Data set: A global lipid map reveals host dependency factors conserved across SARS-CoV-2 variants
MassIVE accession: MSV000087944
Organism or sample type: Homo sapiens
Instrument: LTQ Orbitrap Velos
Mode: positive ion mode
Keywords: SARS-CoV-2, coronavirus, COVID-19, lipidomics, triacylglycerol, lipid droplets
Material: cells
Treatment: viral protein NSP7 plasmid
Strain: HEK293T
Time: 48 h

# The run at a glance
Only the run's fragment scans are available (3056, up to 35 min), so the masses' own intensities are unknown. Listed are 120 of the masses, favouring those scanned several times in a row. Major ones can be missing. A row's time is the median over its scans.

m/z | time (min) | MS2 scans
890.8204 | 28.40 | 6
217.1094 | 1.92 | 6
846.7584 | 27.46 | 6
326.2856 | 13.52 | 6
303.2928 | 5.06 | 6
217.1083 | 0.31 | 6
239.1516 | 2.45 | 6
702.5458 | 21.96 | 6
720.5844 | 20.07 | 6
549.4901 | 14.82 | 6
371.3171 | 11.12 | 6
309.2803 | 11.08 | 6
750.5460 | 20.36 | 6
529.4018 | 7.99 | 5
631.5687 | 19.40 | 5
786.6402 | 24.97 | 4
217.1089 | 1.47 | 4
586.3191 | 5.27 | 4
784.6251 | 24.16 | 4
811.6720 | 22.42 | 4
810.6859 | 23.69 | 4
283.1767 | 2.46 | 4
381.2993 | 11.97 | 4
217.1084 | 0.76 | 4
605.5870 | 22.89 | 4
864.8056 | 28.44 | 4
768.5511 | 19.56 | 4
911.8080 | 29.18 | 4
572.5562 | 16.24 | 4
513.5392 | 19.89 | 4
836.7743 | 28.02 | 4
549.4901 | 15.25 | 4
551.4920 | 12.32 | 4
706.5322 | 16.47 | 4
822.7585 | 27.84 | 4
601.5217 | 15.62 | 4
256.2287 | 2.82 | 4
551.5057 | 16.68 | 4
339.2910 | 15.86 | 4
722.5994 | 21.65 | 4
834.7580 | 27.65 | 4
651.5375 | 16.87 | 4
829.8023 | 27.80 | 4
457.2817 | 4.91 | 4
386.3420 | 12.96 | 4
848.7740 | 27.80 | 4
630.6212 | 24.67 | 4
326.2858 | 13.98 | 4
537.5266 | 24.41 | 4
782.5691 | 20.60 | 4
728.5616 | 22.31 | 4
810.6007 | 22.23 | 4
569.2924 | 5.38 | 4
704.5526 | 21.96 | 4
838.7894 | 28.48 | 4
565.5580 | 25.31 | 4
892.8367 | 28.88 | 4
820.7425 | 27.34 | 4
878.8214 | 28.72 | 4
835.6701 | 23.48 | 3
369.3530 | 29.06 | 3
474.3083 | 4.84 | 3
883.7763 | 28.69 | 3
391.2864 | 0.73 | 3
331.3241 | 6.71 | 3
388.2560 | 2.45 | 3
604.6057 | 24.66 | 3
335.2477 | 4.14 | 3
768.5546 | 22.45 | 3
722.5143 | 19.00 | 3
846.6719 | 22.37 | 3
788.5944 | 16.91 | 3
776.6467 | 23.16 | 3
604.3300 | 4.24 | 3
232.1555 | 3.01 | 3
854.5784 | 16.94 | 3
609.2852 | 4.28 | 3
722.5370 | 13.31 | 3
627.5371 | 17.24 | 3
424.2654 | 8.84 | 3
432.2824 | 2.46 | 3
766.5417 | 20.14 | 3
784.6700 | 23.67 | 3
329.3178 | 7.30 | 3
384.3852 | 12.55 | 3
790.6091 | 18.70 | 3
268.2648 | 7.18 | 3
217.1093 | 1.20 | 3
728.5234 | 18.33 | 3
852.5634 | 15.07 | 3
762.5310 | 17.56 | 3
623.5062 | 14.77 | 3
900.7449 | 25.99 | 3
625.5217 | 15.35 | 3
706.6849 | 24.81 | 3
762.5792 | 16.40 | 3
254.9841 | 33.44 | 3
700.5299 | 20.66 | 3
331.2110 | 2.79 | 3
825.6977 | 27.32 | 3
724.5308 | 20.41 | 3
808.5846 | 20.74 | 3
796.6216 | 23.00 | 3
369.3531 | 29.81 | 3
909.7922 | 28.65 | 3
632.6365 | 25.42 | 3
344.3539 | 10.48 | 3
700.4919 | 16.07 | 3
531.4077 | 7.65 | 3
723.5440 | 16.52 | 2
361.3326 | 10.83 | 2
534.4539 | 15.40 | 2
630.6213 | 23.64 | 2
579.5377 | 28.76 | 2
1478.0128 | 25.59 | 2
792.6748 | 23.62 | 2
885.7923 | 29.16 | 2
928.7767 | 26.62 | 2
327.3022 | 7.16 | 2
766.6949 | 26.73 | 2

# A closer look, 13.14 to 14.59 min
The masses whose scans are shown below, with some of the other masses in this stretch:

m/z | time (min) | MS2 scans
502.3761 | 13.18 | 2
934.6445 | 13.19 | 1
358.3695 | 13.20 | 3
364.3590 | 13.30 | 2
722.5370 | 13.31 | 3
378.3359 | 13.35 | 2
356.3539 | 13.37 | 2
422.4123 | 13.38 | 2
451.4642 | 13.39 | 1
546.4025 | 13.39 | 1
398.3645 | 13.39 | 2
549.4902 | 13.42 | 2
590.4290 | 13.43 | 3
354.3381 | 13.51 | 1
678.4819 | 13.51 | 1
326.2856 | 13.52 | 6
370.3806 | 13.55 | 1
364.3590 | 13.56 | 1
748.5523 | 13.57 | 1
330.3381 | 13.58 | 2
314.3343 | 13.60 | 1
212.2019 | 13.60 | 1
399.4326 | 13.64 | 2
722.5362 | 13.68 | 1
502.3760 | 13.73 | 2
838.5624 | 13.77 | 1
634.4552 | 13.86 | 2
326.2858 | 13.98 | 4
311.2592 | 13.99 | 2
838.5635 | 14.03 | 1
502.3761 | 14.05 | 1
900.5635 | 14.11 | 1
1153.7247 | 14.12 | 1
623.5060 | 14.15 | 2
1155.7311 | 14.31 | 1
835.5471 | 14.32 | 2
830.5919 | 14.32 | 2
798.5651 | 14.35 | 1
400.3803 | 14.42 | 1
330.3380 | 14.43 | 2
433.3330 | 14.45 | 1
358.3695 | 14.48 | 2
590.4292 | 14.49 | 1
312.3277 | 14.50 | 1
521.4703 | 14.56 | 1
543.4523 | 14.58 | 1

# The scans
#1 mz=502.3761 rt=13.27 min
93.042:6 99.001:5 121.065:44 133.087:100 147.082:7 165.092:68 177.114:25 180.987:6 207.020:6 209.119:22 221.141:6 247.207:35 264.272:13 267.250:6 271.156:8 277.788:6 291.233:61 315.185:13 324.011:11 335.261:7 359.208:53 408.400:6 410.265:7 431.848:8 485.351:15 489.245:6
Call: Tentatively CCCCCCCCCc1ccc(OCCOCCOCCOCCOCCOCCO)cc1 or a related isomer (C27H48O7, [M+NH4]+). Confidence 0.51.
Fragment ions: 485.351 = C27H49O7+ | 359.208 = C18H31O7+ | 271.156 = C14H23O5+ | 247.207 = C17H27O+ | 209.119 = C12H17O3+ | 165.092 = C10H13O2+ | 147.082 = C10H11O+ | 121.065 = C8H9O+
Chance of each structure for C27H48O7 [M+NH4]+: CCCCCCCCCc1ccc(OCCOCCOCCOCCOCCOCCO)cc1, p=0.37 | CCCCCCC(C)(C)c1ccc(OCCOCCOCCOCCOCCOCCO)cc1, p=0.29 | CCC(C)CCC(CC)c1ccc(OCCOCCOCCOCCOCCOCCO)cc1, p=0.04 | none of these, p=0.30

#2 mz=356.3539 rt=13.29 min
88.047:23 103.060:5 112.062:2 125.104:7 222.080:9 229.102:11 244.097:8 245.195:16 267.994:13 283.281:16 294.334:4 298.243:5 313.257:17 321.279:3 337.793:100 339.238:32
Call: Composition C22H46NO2+; not identified further. Some main peaks are unassigned, so the spectrum may be mixed.

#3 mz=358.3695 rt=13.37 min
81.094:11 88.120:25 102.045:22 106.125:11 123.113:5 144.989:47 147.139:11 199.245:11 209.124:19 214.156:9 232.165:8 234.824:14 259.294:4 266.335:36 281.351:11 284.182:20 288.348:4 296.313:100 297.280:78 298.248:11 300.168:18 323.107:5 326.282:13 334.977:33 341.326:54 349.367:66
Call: Tentative composition C22H48NO2+.

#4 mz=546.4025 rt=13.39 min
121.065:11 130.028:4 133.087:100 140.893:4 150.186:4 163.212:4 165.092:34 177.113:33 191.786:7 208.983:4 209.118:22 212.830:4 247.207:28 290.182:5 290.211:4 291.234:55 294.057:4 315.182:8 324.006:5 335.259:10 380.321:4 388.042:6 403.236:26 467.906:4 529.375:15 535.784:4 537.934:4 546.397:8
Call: Tentatively CCCCCCCCCc1ccc(OCCOCCOCCOCCOCCOCCOCCO)cc1 or a related isomer (C29H52O8, [M+NH4]+). Confidence 0.51.
Fragment ions: 546.397 = C29H56NO8+ (precursor) | 529.375 = C29H53O8+ | 315.182 = C16H27O6+ | 291.234 = C19H31O2+ | 247.207 = C17H27O+ | 209.118 = C12H17O3+ | 165.092 = C10H13O2+ | 121.065 = C8H9O+
Chance of each structure for C29H52O8 [M+NH4]+: CCCCCCCCCc1ccc(OCCOCCOCCOCCOCCOCCOCCO)cc1, p=0.21 | CCCCCCC(C)(C)c1ccc(OCCOCCOCCOCCOCCOCCOCCO)cc1, p=0.17 | none of these, p=0.62

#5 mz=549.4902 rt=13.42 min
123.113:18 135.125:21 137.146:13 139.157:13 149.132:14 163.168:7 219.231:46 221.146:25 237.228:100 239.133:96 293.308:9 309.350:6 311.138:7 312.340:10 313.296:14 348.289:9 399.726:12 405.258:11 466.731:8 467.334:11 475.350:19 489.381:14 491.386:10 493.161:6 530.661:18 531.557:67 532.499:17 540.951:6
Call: Tentative composition C35H65O4+. A better scan would help confirm this. Some main peaks are unassigned, so the spectrum may be mixed.

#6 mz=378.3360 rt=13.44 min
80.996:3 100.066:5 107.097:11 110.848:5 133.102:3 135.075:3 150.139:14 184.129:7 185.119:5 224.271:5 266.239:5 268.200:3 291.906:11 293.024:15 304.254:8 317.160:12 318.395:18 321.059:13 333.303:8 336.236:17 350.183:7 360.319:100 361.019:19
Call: Composition C22H45NNaO2+; not identified further. This ion alone may not settle the call. Some main peaks are unassigned, so the spectrum may be mixed.

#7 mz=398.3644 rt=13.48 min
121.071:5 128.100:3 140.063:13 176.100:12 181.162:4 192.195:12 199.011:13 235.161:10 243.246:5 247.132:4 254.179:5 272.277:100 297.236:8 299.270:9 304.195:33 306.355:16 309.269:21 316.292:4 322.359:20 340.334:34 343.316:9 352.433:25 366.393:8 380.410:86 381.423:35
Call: Composition C24H48NO3+; not identified further. A better scan would help confirm this. Some main peaks are unassigned, so the spectrum may be mixed.

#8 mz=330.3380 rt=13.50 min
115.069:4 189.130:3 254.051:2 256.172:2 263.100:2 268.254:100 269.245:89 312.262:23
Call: Tentative composition C20H44NO2+. A better scan would help confirm this. Some main peaks are unassigned, so the spectrum may be mixed.

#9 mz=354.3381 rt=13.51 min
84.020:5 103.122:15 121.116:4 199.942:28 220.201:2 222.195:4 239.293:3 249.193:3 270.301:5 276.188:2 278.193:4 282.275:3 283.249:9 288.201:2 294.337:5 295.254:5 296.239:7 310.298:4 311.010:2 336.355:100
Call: Tentative composition C22H44NO2+. A better scan would help confirm this. Some main peaks are unassigned, so the spectrum may be mixed.

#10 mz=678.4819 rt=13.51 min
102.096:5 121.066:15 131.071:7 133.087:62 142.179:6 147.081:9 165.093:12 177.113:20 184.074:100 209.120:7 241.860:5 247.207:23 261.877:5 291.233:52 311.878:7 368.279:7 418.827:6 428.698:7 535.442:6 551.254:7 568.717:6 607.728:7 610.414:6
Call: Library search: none. No formula scored well. Fragments with one fitting formula: 147.081 C10H11O+, 133.087 C6H13O3+, 131.071 C6H11O3+, 121.066 C8H9O+.

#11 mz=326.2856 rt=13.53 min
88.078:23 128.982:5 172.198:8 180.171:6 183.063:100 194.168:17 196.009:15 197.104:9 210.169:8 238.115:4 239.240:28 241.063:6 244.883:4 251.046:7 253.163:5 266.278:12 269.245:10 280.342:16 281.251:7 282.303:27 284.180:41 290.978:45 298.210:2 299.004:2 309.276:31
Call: Tentative composition C23H36N+. A better scan would help confirm this. Some main peaks are unassigned, so the spectrum may be mixed.

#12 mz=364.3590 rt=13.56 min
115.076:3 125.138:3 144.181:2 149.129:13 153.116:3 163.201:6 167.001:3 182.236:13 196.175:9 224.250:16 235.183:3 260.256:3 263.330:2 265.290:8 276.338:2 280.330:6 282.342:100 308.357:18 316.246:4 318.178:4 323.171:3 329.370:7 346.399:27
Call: Tentative composition C24H46NO+. A better scan would help confirm this. Some main peaks are unassigned, so the spectrum may be mixed.

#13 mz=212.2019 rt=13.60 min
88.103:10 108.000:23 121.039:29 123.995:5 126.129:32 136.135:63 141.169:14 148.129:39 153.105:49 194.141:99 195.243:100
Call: Ion C13H26NO+, likely [M+H]+ of C13H25NO; structure open. Some main peaks are unassigned, so the spectrum may be mixed.

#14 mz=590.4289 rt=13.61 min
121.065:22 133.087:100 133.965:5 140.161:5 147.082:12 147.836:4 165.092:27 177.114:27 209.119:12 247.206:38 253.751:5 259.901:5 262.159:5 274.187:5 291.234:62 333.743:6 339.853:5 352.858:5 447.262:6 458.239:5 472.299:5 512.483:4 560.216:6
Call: Tentatively CCCCCCCCCc1ccc(OCCOCCOCCOCCOCCOCCOCCOCCO)cc1 or a related isomer (C31H56O9, [M+NH4]+). Confidence 0.52.
Fragment ions: 447.262 = C22H39O9+ | 291.234 = C19H31O2+ | 262.159 = C19H20N+ | 247.206 = C17H27O+ | 209.119 = C12H17O3+ | 165.092 = C10H13O2+ | 121.065 = C8H9O+
Chance of each structure for C31H56O9 [M+NH4]+: CCCCCCCCCc1ccc(OCCOCCOCCOCCOCCOCCOCCOCCO)cc1, p=0.33 | CCC(C)CCC(CC)c1ccc(OCCOCCOCCOCCOCCOCCOCCOCCO)cc1, p=0.04 | CCCCCCC(C)(C)c1ccc(OCCOCCOCCOCCOCCOCCOCCOCCO)cc1, p=0.04 | CCCCC(CCCC)c1ccc(OCCOCCOCCOCCOCCOCCOCCOCCO)cc1, p=0.03 | none of these, p=0.56

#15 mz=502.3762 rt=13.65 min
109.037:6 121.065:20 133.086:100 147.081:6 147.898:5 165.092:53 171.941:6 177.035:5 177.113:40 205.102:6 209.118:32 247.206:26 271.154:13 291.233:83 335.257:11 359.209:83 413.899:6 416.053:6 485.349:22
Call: Tentatively CCCCCCCCCc1ccc(OCCOCCOCCOCCOCCOCCO)cc1 or a related isomer (C27H48O7, [M+NH4]+). Confidence 0.51.
Fragment ions: 485.349 = C27H49O7+ | 359.209 = C18H31O7+ | 271.154 = C14H23O5+ | 209.118 = C12H17O3+ | 205.102 = C16H13+ | 165.092 = C10H13O2+ | 147.081 = C10H11O+ | 121.065 = C8H9O+
Chance of each structure for C27H48O7 [M+NH4]+: CCCCCCCCCc1ccc(OCCOCCOCCOCCOCCOCCO)cc1, p=0.37 | CCCCCCC(C)(C)c1ccc(OCCOCCOCCOCCOCCOCCO)cc1, p=0.29 | CCC(C)CCC(CC)c1ccc(OCCOCCOCCOCCOCCOCCO)cc1, p=0.04 | none of these, p=0.30

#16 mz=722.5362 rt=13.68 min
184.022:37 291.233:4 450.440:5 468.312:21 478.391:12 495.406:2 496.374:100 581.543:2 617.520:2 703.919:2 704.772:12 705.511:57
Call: Tentative composition C38H77NO9P+. A better scan would help confirm this.

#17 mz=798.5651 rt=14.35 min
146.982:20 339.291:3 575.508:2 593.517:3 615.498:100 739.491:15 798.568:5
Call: Ion C42H82NNaO9P+, likely [M+Na]+ of C42H82NO9P; structure open. Confidence 0.76.
Fragment ions: 798.568 = C42H82NNaO9P+ (precursor) | 739.491 = C39H73NaO9P+ | 615.498 = C37H68NaO5+ | 146.982 = C2H5NaO4P+

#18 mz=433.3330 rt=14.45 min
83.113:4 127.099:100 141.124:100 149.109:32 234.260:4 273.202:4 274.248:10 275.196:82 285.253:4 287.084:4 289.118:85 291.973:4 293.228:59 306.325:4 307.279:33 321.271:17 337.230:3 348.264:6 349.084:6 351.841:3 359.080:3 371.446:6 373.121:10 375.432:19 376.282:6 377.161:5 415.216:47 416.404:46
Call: Tentative composition C27H45O4+. Some main peaks are unassigned, so the spectrum may be mixed.

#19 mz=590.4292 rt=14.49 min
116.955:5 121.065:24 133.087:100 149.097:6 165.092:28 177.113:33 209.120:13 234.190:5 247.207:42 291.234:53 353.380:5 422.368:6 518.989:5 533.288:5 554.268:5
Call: Tentatively CCCCCCCCCc1ccc(OCCOCCOCCOCCOCCOCCOCCOCCO)cc1 or a related isomer (C31H56O9, [M+NH4]+). Confidence 0.52.
Fragment ions: 353.380 = C24H49O+ | 291.234 = C19H31O2+ | 247.207 = C17H27O+ | 165.092 = C10H13O2+ | 149.097 = C10H13O+ | 121.065 = C8H9O+
Chance of each structure for C31H56O9 [M+NH4]+: CCCCCCCCCc1ccc(OCCOCCOCCOCCOCCOCCOCCOCCO)cc1, p=0.34 | CCC(C)CCC(CC)c1ccc(OCCOCCOCCOCCOCCOCCOCCOCCO)cc1, p=0.04 | CCCCCCC(C)(C)c1ccc(OCCOCCOCCOCCOCCOCCOCCOCCO)cc1, p=0.04 | CCCCC(CCCC)c1ccc(OCCOCCOCCOCCOCCOCCOCCOCCO)cc1, p=0.03 | none of these, p=0.55

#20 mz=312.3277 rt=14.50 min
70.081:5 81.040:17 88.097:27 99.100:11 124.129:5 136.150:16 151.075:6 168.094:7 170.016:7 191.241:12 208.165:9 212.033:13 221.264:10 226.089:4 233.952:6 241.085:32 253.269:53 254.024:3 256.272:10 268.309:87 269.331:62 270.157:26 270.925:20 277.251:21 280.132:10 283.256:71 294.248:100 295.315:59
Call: Tentative composition C20H42NO+. A better scan would help confirm this. Some main peaks are unassigned, so the spectrum may be mixed.

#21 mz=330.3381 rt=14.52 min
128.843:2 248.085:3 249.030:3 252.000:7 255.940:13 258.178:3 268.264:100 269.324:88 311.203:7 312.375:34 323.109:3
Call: Composition C20H44NO2+; not identified further. A better scan would help confirm this. Some main peaks are unassigned, so the spectrum may be mixed.

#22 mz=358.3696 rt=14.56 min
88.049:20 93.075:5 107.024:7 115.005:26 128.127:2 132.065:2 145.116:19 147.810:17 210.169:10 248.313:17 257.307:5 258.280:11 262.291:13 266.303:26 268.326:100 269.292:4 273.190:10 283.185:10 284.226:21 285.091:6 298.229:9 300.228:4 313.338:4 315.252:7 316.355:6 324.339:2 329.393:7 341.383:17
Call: Tentative composition C22H48NO2+.

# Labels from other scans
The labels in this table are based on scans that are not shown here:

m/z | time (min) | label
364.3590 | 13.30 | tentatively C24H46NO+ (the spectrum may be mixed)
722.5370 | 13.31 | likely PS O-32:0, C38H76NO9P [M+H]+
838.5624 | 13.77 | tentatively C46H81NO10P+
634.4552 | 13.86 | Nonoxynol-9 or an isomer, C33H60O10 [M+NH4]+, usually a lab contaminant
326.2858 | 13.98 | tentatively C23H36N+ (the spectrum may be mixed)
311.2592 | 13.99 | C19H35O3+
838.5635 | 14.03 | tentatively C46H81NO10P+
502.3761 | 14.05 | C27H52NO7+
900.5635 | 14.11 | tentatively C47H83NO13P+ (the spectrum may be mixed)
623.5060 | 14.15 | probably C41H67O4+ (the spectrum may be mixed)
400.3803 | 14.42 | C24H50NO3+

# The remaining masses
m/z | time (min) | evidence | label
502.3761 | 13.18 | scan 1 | tentatively CCCCCCCCCc1ccc(OCCOCCOCCOCCOCCOCCO)cc1 or an isomer, C27H48O7 [M+NH4]+, usually a lab contaminant
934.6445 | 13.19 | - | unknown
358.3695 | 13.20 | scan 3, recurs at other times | tentatively C22H48NO2+ (perhaps background, or a peak's tail)
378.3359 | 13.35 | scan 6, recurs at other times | probably C22H45NNaO2+ (the spectrum may be mixed) (perhaps background, or a peak's tail)
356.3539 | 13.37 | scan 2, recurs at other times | probably C22H46NO2+ (the spectrum may be mixed) (perhaps background, or a peak's tail)
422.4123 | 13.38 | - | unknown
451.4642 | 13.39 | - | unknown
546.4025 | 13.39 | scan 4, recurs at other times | tentatively CCCCCCCCCc1ccc(OCCOCCOCCOCCOCCOCCOCCO)cc1 or an isomer, C29H52O8 [M+NH4]+, usually a lab contaminant (perhaps background, or a peak's tail)
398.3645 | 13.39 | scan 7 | probably C24H48NO3+ (the spectrum may be mixed)
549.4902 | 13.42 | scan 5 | tentatively C35H65O4+ (the spectrum may be mixed)
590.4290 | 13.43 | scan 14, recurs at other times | tentatively CCCCCCCCCc1ccc(OCCOCCOCCOCCOCCOCCOCCOCCO)cc1 or an isomer, C31H56O9 [M+NH4]+, usually a lab contaminant (perhaps background, or a peak's tail)
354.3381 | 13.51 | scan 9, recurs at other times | tentatively C22H44NO2+ (the spectrum may be mixed) (perhaps background, or a peak's tail)
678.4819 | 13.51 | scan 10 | unknown
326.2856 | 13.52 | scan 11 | tentatively C23H36N+ (the spectrum may be mixed)
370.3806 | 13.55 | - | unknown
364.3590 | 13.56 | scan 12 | tentatively C24H46NO+ (the spectrum may be mixed)
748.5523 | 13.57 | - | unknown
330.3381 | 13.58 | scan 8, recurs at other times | tentatively C20H44NO2+ (the spectrum may be mixed) (perhaps background, or a peak's tail)
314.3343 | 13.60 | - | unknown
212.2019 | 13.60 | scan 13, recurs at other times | probably C13H25NO [M+H]+ (the spectrum may be mixed) (perhaps background, or a peak's tail)
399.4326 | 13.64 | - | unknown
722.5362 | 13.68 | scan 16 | tentatively C38H77NO9P+
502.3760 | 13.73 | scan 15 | tentatively CCCCCCCCCc1ccc(OCCOCCOCCOCCOCCOCCO)cc1 or an isomer, C27H48O7 [M+NH4]+, usually a lab contaminant
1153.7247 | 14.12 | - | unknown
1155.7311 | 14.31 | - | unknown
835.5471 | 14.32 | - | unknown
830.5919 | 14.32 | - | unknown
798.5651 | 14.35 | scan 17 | probably C42H82NO9P [M+Na]+
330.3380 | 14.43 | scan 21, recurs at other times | probably C20H44NO2+ (the spectrum may be mixed) (perhaps background, or a peak's tail)
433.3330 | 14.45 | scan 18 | tentatively C27H45O4+ (the spectrum may be mixed)
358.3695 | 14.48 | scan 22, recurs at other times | tentatively C22H48NO2+ (perhaps background, or a peak's tail)
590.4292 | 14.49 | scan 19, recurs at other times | tentatively CCCCCCCCCc1ccc(OCCOCCOCCOCCOCCOCCOCCOCCO)cc1 or an isomer, C31H56O9 [M+NH4]+, usually a lab contaminant (perhaps background, or a peak's tail)
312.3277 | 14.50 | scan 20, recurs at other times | tentatively C20H42NO+ (the spectrum may be mixed) (perhaps background, or a peak's tail)
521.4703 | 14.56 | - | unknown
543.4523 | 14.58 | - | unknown